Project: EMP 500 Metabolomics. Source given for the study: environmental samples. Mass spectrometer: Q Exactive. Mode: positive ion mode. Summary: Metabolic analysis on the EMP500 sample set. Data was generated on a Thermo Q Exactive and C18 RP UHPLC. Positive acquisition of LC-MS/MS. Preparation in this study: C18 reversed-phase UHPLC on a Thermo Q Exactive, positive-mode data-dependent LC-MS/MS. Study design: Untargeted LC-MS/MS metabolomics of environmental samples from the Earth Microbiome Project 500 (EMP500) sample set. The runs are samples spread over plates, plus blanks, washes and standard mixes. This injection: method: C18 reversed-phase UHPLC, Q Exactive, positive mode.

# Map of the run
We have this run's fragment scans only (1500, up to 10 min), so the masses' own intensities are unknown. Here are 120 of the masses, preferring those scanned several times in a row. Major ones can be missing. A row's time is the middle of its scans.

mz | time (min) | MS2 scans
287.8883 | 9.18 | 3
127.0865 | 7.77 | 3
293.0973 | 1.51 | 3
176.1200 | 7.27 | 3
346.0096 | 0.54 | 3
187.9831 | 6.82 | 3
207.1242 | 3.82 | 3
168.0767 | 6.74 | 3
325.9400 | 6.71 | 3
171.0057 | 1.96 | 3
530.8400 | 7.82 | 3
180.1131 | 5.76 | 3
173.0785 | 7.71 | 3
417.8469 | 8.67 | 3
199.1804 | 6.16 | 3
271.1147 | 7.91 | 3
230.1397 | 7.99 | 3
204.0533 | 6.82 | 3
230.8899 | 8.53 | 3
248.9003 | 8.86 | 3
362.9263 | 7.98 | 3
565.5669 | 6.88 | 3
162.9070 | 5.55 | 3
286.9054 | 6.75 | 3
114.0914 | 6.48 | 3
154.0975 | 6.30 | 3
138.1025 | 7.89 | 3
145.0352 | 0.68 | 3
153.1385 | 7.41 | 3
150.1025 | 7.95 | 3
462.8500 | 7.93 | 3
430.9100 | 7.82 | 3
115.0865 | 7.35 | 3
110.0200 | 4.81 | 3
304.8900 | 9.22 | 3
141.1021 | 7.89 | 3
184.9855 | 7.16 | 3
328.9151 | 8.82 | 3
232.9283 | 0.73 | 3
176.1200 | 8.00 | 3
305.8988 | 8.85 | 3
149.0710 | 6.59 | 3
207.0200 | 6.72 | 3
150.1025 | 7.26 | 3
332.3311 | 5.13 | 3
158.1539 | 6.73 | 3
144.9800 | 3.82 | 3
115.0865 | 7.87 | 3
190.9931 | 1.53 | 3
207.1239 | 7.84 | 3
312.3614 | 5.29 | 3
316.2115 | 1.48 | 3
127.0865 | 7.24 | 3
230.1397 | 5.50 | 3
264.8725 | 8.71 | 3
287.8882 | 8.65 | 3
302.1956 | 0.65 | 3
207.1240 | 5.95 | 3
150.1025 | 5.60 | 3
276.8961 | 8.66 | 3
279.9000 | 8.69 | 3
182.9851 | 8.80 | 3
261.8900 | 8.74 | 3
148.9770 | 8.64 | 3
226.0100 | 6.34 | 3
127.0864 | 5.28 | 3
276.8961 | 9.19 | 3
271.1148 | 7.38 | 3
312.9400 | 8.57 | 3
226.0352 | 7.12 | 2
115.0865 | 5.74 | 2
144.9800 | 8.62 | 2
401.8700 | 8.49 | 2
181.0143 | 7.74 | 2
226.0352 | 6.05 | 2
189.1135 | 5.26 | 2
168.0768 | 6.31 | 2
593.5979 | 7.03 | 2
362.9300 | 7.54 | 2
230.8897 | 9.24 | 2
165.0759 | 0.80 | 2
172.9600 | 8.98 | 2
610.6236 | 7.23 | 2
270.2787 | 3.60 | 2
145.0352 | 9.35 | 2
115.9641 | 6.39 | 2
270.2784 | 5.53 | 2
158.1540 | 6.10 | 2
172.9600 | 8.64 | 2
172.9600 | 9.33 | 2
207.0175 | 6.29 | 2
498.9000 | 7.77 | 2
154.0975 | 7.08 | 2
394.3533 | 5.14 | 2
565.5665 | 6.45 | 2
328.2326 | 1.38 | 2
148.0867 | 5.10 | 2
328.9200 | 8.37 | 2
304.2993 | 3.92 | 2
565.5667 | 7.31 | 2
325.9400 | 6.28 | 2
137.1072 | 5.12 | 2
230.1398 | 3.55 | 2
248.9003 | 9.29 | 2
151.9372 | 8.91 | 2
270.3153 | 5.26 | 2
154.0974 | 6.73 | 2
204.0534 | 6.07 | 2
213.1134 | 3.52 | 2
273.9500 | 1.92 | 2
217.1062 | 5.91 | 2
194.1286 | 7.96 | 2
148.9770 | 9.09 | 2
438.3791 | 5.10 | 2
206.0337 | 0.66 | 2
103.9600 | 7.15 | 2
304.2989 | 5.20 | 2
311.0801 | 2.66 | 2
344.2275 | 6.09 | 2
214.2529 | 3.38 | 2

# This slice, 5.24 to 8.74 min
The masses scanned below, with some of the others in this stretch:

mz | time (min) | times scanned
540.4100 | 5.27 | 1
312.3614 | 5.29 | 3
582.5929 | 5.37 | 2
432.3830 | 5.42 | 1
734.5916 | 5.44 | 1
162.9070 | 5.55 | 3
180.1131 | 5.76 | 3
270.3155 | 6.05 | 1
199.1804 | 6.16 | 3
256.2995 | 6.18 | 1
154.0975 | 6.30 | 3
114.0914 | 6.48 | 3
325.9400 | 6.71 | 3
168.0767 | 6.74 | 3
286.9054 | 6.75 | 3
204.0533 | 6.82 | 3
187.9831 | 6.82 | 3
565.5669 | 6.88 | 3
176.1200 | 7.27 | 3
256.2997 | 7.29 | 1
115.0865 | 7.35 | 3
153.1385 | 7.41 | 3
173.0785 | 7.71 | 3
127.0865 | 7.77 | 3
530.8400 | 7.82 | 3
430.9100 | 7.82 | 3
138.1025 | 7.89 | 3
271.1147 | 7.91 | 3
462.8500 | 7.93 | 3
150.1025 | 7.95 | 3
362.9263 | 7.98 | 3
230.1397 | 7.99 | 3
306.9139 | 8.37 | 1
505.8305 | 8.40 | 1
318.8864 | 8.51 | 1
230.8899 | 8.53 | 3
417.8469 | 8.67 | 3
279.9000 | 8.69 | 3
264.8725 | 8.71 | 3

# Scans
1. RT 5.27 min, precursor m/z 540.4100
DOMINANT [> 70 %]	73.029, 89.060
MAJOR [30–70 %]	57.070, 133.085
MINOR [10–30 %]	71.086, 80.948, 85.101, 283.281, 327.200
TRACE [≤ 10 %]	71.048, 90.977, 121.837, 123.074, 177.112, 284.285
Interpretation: Likely formula C27H54O9 ([M+NH4]+, ion C27H58NO9+). (p = 0.97). Class: Carboxylic acids and derivatives.
Structure candidates for C27H54O9 [M+NH4]+, most likely first: CCCCCCCCCCCCOCCOCCOCCOCCOCCOCCOCCOC=O (in silico) (18%) | not listed (82%)
Annotated peaks: 57.070: C4H9+ | 71.086: C5H11+ | 73.029: C3H5O2+ | 85.101: C6H13+ | 89.060: C4H9O2+ | 133.085: C6H13O3+ | 177.112: C8H17O4+ | 327.200: C14H31O8+

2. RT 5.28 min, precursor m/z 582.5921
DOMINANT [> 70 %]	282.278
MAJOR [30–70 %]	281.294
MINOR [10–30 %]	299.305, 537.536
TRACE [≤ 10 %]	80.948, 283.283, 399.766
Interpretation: Likely formula C36H72N2O2 ([M+NH4]+, ion C36H76N3O2+). (p = 0.76).
Structure candidates for C36H72N2O2 [M+NH4]+, most likely first: N-[2-(hexadecanoylamino)ethyl]octadecanamide, CCCCCCCCCCCCCCCCCC(=O)NCCNC(=O)CCCCCCCCCCCCCCC (58%) | not listed (42%)
Annotated peaks: 281.294: C18H37N2+ | 282.278: C18H36NO+ | 299.305: C18H39N2O+ | 537.536: C34H69N2O2+ (C2H7N lost)

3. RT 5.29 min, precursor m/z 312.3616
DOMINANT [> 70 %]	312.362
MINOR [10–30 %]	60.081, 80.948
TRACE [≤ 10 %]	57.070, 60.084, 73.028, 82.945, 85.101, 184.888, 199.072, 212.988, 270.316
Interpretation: Ion formula probably C21H46N+. This scan alone may not settle the call.

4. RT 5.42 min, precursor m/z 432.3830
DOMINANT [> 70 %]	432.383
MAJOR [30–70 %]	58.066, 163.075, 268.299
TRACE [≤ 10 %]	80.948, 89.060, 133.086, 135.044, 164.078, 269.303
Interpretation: Ion formula probably C28H50NO2+. (p = 0.62).
Structure candidates for C28H50NO2 [M]+, most likely first: CCCCCCCCCCCCCCCC[N+](C)(C)Cc1ccc(C(=O)OCC)cc1 (in silico) (10%) | not listed (90%)
Annotated peaks: 58.066: C3H8N+ | 135.044: C8H7O2+ | 163.075: C10H11O2+ | 268.299: C18H38N+ (C10H12O2 lost) | 432.383: precursor

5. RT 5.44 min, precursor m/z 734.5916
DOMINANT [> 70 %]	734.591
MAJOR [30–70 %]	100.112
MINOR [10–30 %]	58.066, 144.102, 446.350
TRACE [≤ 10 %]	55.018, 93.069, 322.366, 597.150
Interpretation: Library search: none. Formula candidates: C44H80NO7+, score 0.65. If right, neutral C44H79NO7, [M+H]+. Assuming C44H80NO7+: peaks explained: 446.350 C24H48NO6+, 144.102 C7H14NO2+, 100.112 C6H14N+, 93.069 C7H9+, 58.066 C3H8N+, 55.018 C3H3O+.

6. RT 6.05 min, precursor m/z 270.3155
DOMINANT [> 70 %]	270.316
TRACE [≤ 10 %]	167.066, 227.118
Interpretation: Ion formula C18H40N+; adduct and structure open. This scan alone may not settle the call.

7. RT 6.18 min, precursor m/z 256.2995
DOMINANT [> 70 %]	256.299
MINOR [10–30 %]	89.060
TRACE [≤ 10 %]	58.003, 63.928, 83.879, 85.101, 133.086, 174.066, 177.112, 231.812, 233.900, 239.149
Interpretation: Ion formula probably C17H38N+. The call may need more than this one scan.

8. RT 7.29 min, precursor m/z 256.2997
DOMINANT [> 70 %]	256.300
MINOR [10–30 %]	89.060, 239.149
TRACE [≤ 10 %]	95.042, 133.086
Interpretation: Ion formula probably C17H38N+. The call may need more than this one scan.

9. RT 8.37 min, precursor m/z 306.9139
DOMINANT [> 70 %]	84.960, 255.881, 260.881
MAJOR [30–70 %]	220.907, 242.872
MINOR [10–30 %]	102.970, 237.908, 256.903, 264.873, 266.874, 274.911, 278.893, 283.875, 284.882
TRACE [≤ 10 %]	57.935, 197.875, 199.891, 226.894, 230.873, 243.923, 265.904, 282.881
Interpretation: Likely inorganic or metal-containing ion. (p = 0.65)

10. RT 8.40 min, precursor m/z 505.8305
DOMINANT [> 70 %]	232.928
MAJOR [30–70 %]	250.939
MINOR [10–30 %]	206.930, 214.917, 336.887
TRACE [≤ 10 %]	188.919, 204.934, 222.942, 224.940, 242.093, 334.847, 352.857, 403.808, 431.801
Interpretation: Likely inorganic or metal-containing ion. (p = 0.65)

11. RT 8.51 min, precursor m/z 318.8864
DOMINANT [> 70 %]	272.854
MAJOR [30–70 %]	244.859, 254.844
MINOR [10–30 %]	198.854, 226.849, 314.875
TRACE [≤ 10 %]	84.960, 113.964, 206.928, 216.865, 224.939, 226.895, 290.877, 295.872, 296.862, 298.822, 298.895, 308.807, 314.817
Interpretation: Likely inorganic or metal-containing ion. (p = 0.80)

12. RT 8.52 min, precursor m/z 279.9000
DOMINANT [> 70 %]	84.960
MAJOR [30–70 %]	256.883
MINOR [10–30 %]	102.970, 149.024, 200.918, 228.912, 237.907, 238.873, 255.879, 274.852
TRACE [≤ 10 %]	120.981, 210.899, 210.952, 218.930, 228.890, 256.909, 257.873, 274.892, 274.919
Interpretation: Likely inorganic or metal-containing ion. (p = 0.80)

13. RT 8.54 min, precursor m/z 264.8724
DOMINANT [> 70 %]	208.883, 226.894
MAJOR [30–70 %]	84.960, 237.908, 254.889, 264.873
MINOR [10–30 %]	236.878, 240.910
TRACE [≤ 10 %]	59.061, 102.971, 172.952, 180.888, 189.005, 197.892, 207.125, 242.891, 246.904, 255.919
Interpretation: Likely inorganic or metal-containing ion. (p = 0.80)

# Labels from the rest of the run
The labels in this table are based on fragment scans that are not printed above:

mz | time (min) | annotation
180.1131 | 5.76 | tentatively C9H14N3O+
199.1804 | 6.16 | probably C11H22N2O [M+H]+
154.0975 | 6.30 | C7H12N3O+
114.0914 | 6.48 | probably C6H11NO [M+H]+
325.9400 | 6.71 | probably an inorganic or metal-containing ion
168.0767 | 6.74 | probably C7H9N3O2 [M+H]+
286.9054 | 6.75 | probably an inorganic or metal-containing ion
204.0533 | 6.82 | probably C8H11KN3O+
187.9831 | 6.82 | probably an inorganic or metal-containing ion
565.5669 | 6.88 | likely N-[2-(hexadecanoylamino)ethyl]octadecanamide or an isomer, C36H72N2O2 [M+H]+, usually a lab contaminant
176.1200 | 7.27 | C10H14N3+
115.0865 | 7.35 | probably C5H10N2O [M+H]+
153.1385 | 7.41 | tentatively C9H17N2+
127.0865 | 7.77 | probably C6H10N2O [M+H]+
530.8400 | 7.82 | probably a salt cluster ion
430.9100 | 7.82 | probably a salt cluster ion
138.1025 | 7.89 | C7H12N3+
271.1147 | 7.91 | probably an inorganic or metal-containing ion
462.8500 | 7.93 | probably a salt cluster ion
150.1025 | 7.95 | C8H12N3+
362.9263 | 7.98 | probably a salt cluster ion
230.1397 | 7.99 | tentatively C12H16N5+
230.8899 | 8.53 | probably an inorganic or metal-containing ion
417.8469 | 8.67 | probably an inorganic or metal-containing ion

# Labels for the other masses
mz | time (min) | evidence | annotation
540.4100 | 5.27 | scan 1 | probably C27H54O9 [M+NH4]+
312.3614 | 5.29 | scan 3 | tentatively C21H46N+
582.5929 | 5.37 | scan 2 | probably C36H72N2O2 [M+NH4]+
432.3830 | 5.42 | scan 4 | tentatively C28H50NO2+
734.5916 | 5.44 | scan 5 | no label
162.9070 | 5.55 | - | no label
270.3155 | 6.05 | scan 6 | probably C18H40N+
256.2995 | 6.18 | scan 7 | tentatively C17H38N+
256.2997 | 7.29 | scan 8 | tentatively C17H38N+
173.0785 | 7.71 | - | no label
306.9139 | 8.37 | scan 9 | probably an inorganic or metal-containing ion
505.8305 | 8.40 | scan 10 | probably an inorganic or metal-containing ion
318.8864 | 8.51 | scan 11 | probably an inorganic or metal-containing ion
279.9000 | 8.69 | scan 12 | probably an inorganic or metal-containing ion
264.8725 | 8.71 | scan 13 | probably an inorganic or metal-containing ion